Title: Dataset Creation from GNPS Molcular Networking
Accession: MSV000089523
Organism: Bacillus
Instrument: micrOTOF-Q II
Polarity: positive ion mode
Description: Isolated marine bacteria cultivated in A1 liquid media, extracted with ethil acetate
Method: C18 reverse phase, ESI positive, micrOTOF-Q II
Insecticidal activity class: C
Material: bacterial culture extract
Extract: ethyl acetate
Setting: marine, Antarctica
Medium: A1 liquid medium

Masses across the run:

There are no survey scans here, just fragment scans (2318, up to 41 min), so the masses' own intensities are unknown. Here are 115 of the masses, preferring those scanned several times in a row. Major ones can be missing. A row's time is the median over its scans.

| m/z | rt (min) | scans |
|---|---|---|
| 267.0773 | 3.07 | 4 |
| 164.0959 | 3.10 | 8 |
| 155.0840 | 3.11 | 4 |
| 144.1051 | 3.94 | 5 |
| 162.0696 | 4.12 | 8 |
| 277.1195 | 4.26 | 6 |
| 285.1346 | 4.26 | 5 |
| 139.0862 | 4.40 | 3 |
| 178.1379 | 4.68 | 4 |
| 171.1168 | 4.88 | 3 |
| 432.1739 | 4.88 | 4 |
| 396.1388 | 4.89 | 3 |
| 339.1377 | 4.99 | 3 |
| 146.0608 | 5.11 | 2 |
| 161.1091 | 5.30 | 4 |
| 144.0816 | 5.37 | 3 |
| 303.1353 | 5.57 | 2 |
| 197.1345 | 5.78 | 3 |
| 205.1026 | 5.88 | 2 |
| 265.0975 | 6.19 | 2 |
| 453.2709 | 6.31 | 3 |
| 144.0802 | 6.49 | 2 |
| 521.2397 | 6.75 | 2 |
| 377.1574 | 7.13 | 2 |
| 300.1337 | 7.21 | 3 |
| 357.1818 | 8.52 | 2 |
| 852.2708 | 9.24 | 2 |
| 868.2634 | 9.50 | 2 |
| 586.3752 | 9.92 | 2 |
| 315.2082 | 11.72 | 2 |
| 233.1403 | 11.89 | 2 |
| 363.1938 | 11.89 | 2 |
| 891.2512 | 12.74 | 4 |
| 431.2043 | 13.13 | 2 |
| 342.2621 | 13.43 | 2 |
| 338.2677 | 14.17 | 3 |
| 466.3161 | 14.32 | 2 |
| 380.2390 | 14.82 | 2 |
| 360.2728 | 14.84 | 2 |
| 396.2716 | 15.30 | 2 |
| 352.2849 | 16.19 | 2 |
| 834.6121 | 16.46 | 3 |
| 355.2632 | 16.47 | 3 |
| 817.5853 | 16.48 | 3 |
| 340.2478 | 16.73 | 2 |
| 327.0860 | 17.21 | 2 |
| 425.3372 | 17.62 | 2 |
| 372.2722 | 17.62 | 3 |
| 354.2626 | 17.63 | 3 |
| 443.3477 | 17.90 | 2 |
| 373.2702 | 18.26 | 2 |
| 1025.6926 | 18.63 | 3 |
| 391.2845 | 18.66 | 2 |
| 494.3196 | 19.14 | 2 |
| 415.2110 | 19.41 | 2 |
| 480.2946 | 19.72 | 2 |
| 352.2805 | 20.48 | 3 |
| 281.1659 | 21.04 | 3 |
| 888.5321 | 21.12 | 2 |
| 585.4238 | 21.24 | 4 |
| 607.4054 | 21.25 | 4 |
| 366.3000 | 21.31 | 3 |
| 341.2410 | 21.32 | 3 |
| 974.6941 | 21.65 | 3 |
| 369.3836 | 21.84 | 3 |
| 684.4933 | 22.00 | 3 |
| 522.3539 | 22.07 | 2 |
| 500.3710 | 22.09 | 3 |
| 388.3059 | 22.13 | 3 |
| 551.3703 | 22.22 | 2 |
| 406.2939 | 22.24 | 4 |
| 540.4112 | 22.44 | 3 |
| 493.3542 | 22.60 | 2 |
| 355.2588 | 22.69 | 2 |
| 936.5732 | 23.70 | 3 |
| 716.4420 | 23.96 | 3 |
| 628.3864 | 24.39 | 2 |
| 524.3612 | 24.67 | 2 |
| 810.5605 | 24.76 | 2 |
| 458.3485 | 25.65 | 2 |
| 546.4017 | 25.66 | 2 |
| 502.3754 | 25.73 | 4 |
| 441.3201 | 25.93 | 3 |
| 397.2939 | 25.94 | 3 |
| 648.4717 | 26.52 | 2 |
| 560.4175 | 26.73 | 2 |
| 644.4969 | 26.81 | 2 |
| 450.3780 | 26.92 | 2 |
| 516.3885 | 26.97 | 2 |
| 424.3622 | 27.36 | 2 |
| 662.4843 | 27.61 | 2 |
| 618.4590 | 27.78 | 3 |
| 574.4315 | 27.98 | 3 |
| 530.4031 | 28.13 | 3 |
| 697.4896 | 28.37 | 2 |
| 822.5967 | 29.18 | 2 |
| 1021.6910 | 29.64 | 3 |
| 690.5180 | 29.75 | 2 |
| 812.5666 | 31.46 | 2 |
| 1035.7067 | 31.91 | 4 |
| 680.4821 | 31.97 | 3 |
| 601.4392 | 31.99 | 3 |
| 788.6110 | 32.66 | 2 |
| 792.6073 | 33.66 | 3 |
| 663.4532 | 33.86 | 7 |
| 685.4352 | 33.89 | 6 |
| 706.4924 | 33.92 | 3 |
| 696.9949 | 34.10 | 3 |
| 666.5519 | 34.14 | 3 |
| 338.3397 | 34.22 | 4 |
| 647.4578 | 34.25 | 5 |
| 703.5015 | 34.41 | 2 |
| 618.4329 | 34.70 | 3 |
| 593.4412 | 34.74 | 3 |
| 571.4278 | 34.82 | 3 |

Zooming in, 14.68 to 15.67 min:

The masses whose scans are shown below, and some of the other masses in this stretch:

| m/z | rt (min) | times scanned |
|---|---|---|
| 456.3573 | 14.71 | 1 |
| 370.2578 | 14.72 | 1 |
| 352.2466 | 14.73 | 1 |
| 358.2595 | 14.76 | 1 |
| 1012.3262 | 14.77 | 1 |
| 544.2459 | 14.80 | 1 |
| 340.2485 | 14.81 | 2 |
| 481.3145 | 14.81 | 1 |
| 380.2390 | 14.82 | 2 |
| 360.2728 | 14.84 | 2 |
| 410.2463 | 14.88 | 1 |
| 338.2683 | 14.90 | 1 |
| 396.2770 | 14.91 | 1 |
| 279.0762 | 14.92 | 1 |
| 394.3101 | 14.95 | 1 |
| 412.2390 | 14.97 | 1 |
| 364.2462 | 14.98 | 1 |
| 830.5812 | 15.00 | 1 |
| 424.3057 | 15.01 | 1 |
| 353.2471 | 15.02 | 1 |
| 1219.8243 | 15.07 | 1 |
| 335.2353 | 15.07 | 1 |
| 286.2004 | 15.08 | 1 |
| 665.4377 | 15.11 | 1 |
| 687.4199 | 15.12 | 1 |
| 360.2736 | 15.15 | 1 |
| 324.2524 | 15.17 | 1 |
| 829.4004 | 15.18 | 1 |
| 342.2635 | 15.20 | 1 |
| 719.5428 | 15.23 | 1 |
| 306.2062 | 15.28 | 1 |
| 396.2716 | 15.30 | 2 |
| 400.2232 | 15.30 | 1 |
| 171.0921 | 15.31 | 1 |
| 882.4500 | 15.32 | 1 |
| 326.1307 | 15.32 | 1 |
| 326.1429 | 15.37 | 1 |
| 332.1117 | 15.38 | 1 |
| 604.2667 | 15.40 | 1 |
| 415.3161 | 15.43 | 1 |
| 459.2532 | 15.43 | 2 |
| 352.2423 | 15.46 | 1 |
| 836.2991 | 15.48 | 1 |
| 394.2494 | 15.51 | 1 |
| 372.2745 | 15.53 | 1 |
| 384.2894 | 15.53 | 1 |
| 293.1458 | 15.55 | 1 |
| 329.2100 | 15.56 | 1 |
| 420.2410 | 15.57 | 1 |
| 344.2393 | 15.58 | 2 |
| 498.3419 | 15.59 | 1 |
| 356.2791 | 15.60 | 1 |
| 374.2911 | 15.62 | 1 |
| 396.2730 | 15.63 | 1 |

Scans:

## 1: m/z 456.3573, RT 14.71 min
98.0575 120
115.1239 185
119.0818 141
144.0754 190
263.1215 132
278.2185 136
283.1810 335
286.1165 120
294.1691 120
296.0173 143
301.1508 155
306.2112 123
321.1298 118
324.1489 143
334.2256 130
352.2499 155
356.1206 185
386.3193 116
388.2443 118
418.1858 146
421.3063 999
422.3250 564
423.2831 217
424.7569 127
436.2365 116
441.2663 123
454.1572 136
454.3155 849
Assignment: By mass alone: 115.1239 C6H15N2+. Formula: undetermined. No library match.

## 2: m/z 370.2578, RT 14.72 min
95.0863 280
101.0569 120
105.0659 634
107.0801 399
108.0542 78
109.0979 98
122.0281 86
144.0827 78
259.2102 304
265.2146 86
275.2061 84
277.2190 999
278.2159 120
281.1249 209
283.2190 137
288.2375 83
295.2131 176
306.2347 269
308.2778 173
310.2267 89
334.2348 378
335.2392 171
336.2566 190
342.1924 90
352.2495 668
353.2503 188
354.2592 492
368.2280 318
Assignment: Ion formula probably C20H36NO5+.

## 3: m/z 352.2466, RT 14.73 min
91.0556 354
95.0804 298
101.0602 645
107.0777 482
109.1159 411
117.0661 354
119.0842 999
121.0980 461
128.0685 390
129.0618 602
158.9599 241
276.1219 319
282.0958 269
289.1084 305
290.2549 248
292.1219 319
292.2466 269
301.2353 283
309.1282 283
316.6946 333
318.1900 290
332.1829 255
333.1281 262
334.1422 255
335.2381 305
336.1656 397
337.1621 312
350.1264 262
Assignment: Ion formula probably C20H34NO4+. Another ion of the same compound would help confirm this. Some main peaks are unassigned, so the spectrum may be mixed.

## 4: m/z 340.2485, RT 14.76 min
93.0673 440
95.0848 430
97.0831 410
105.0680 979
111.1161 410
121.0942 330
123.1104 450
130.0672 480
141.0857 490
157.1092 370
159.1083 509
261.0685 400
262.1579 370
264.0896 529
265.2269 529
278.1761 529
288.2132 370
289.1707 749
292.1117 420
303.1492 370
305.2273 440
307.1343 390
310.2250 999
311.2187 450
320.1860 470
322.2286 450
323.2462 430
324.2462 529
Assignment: Ion formula probably C19H34NO4+. Some main peaks are unassigned, so the spectrum may be mixed.

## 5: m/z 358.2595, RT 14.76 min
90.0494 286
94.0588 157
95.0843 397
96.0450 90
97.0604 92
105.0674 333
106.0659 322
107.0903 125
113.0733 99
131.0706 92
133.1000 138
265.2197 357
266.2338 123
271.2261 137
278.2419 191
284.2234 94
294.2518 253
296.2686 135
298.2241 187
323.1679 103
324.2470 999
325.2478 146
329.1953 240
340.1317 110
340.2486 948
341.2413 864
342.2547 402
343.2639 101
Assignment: Ion formula probably C19H36NO5+. Some main peaks are unassigned, so the spectrum may be mixed.

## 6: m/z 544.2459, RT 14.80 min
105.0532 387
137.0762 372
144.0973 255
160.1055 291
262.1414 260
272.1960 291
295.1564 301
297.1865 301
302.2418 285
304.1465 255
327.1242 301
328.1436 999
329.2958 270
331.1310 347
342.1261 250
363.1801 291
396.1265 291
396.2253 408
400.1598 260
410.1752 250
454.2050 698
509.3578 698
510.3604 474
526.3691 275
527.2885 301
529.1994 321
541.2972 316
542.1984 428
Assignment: By mass alone: 160.1055 C6H14N3O2+, 105.0532 C4H9O3+. Formula: undetermined. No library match.

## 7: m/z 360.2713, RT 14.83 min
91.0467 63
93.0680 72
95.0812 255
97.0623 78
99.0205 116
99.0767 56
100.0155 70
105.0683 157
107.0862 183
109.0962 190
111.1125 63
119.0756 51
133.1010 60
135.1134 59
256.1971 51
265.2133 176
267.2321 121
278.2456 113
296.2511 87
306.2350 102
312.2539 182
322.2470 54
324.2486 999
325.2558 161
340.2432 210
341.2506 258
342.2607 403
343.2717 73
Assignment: Ion formula probably C19H38NO5+. A better scan would help confirm this. Estimated probability 0.62.
Peak formulas, by exact mass: m/z 93.0680 C7H9+; m/z 105.0683 C8H9+; m/z 107.0862 C8H11+; m/z 133.1010 C10H13+; m/z 265.2133 C17H29O2+; m/z 267.2321 C17H31O2+ loss of C2H7NO3; m/z 278.2456 C18H32NO+; m/z 312.2539 C18H34NO3+ loss of CH4O2; m/z 324.2486 C19H34NO3+ loss of 2 H2O; m/z 342.2607 C19H36NO4+ loss of H2O

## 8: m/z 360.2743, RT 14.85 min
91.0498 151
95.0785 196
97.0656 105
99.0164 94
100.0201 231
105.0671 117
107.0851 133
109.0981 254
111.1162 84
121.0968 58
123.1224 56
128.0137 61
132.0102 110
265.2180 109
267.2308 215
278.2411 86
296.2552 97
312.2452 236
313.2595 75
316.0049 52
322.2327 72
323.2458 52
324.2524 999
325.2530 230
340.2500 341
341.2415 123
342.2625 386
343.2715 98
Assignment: Ion formula probably C19H38NO5+. A better scan would help confirm this.

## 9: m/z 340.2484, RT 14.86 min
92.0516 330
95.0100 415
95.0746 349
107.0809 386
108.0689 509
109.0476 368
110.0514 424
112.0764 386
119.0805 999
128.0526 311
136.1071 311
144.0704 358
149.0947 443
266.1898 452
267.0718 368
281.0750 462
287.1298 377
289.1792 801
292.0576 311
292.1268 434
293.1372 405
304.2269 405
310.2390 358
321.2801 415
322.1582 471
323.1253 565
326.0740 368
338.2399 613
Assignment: Losses from the precursor: CH2O to 310.2390, 2 H2O to 304.2269. Formula: undetermined. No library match.

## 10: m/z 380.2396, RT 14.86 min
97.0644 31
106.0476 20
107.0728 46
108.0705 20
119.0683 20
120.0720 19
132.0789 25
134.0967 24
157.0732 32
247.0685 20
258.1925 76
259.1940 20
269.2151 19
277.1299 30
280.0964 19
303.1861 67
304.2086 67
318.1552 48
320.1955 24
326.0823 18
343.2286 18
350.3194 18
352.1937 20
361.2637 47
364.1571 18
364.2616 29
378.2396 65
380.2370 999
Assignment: By mass alone: 119.0683 C5H11O3+, 106.0476 C3H8NO3+. Formula: undetermined. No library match.

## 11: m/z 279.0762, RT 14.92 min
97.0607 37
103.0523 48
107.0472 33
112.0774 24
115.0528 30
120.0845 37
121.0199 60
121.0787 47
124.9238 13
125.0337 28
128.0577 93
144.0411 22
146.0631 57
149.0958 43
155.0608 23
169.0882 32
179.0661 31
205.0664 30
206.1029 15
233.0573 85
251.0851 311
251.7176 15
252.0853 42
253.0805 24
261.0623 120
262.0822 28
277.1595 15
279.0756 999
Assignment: Ion formula probably C16H11N2O3+. A better scan would help confirm this.

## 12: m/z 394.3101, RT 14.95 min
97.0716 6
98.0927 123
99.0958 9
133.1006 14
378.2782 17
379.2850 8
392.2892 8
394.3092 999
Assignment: Ion C27H40NO+, likely [M+H]+ of C27H39NO; structure open.

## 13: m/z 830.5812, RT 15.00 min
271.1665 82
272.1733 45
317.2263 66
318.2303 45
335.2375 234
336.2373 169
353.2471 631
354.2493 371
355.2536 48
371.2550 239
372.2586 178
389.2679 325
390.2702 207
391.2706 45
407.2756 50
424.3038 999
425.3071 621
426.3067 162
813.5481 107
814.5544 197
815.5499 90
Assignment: Ion formula probably C48H80NO10+. Another ion of the same compound would help confirm this. Estimated probability 0.54.
Peak formulas, by exact mass: m/z 271.1665 C18H23O2+; m/z 317.2263 C24H29+; m/z 336.2373 C16H34NO6+; m/z 353.2471 C24H33O2+; m/z 354.2493 C16H36NO7+; m/z 371.2550 C24H35O3+; m/z 389.2679 C24H37O4+; m/z 424.3038 C24H42NO5+; m/z 813.5481 C48H77O10+ loss of NH3

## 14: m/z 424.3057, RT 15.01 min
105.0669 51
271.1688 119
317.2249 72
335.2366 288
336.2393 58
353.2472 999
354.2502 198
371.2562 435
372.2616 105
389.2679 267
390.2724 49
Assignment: Likely 7-Ketodeoxycholic acid, CC(CCC(=O)O)C1CCC2C3C(=O)CC4CC(O)CCC4(C)C3CC(O)C12C or a close isomer (C24H38O5, [M+NH4]+). Estimated probability 0.85.
Candidates for C24H38O5 [M+NH4]+, with the chance of each: 7-Ketodeoxycholic acid, CC(CCC(=O)O)C1CCC2C3C(=O)CC4CC(O)CCC4(C)C3CC(O)C12C, p=47%; other, p=53%
Peak formulas, by exact mass: m/z 335.2366 C24H31O+; m/z 353.2472 C24H33O2+; m/z 371.2562 C24H35O3+ loss of 2 H2O + NH3; m/z 389.2679 C24H37O4+ loss of H2O + NH3

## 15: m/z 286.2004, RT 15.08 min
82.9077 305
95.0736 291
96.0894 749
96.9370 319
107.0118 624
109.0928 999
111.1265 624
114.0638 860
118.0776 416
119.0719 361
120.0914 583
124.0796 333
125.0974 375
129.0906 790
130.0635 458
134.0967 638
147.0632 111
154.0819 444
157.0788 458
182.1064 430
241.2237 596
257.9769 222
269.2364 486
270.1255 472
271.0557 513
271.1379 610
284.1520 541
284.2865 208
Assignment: By mass alone: 125.0974 C8H13O+. Formula: undetermined. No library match.

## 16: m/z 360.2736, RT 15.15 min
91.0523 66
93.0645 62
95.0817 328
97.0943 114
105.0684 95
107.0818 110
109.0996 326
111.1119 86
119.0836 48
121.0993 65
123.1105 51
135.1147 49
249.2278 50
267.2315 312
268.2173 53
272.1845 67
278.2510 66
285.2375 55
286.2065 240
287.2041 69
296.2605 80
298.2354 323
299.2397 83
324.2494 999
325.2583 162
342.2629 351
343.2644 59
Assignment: Ion formula probably C19H38NO5+. A better scan would help confirm this. Estimated probability 0.70.
Peak formulas, by exact mass: m/z 91.0523 C7H7+; m/z 105.0684 C8H9+; m/z 109.0996 C8H13+; m/z 119.0836 C9H11+; m/z 121.0993 C9H13+; m/z 135.1147 C10H15+; m/z 267.2315 C17H31O2+ loss of C2H7NO3; m/z 272.1845 C14H26NO4+ loss of C5H12O; m/z 296.2605 C18H34NO2+ loss of CH2O2 + H2O; m/z 298.2354 C17H32NO3+ loss of C2H6O2; m/z 324.2494 C19H34NO3+ loss of 2 H2O; m/z 342.2629 C19H36NO4+ loss of H2O

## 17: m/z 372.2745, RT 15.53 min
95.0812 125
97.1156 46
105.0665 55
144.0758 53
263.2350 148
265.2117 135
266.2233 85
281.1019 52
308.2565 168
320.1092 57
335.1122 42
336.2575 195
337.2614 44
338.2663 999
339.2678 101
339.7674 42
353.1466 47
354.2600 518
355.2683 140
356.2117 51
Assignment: Ion formula probably C20H38NO5+.

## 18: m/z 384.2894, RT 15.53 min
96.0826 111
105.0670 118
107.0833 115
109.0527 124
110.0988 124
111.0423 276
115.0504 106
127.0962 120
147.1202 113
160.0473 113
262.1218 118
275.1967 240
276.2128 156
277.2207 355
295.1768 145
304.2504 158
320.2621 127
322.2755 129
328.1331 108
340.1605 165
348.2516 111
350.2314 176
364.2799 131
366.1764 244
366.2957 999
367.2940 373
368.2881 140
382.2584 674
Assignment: Losses from the precursor: HF to 364.2799. Formula: undetermined. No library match.

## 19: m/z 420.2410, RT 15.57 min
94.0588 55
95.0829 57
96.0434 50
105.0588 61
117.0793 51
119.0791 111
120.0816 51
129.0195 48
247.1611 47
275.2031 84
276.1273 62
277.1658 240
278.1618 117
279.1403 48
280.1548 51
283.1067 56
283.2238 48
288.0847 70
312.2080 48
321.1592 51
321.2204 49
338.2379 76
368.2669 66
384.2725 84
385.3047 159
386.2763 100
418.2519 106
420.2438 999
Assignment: By mass alone: 119.0791 C4H11N2O2+. Formula: undetermined. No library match.

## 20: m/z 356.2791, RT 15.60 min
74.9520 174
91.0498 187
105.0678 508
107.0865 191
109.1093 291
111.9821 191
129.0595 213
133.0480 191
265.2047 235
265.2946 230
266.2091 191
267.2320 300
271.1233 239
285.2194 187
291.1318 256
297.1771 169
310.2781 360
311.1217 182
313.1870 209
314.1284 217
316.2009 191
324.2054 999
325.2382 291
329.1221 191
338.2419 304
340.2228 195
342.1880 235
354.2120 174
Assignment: Ion formula probably C20H38NO4+. Another ion of the same compound would help confirm this. Some main peaks are unassigned, so the spectrum may be mixed.

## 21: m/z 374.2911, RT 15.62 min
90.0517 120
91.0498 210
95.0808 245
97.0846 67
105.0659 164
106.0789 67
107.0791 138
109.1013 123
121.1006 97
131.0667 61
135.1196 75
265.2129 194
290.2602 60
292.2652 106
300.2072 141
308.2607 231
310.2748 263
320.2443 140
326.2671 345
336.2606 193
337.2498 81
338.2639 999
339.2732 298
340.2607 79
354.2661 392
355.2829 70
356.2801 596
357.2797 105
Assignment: Ion formula probably C20H40NO5+. Estimated probability 0.82.
Peak formulas, by exact mass: m/z 109.1013 C8H13+; m/z 121.1006 C9H13+; m/z 265.2129 C17H29O2+; m/z 292.2652 C19H34NO+; m/z 310.2748 C19H36NO2+ loss of CH2O2 + H2O; m/z 320.2443 C16H34NO5+ loss of C4H6; m/z 326.2671 C19H36NO3+ loss of CH4O2; m/z 338.2639 C20H36NO3+ loss of 2 H2O; m/z 356.2801 C20H38NO4+ loss of H2O

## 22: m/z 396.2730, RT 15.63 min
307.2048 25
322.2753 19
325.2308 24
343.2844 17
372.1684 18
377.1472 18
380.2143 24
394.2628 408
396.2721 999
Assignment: Ion formula probably C20H39NNaO5+. Another ion of the same compound would help confirm this.

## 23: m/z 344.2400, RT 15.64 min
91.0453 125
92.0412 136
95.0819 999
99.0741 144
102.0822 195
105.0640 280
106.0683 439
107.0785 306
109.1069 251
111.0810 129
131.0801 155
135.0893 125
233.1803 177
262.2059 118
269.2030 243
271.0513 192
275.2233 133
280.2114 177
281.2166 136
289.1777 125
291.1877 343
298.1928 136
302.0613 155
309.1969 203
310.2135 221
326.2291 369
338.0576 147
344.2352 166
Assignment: Ion formula probably C18H34NO5+. A better scan would help confirm this. Some main peaks are unassigned, so the spectrum may be mixed.

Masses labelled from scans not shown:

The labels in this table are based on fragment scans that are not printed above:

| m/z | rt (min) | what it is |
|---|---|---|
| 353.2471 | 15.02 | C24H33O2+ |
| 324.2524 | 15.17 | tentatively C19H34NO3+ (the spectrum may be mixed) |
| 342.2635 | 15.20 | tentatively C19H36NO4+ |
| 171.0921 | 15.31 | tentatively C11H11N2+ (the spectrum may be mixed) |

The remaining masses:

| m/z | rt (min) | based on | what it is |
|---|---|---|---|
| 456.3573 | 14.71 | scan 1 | unlabelled |
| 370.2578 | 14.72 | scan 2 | tentatively C20H36NO5+ |
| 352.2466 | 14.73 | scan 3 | tentatively C20H34NO4+ (the spectrum may be mixed) |
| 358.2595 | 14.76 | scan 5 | tentatively C19H36NO5+ (the spectrum may be mixed) |
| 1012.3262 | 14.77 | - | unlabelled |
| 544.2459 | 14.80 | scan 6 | unlabelled |
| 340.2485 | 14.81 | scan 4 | tentatively C19H34NO4+ (the spectrum may be mixed) |
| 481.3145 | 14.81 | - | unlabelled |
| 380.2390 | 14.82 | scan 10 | unlabelled |
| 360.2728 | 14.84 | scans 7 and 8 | tentatively C19H38NO5+ |
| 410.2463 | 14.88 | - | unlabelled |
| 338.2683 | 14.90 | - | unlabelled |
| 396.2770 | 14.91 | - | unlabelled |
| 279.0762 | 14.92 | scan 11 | tentatively C16H11N2O3+ |
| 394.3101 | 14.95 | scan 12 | probably C27H39NO [M+H]+ |
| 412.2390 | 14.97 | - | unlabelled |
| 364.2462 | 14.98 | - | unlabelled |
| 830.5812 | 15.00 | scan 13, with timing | probably [2M+NH4]+ of the molecule that gives 424.3057 (likely 7-Ketodeoxycholic acid or an isomer) |
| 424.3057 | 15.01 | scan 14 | likely 7-Ketodeoxycholic acid or an isomer, C24H38O5 [M+NH4]+ |
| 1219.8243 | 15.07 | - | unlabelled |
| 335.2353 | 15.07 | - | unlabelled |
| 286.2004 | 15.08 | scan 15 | unlabelled |
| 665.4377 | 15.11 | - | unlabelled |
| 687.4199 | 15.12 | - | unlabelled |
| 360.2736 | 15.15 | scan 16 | tentatively C19H38NO5+ |
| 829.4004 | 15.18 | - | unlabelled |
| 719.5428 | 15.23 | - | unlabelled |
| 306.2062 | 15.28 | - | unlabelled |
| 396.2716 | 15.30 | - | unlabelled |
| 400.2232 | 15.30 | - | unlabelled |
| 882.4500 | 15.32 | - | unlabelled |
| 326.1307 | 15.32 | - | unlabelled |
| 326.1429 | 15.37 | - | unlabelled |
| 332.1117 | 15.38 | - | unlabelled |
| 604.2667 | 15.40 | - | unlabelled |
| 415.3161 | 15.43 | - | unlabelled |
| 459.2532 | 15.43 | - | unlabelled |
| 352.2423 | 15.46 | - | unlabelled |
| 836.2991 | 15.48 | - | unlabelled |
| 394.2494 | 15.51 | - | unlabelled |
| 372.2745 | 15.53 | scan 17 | tentatively C20H38NO5+ |
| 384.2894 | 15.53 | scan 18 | unlabelled |
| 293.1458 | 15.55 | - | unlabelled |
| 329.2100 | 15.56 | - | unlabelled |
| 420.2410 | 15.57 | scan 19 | unlabelled |
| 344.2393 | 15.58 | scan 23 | tentatively C18H34NO5+ (the spectrum may be mixed) |
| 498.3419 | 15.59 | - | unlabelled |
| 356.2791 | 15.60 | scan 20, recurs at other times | tentatively C20H38NO4+ (the spectrum may be mixed) (perhaps background, or a peak's tail) |
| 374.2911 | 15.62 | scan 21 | tentatively C20H40NO5+ |
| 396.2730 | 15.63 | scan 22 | tentatively C20H39NNaO5+ |

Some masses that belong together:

- At 15.01 min, 2 masses probably come from one molecule, likely 7-Ketodeoxycholic acid or an isomer (C24H38O5): 424.3057 [M+NH4]+ and 830.5812 [2M+NH4]+.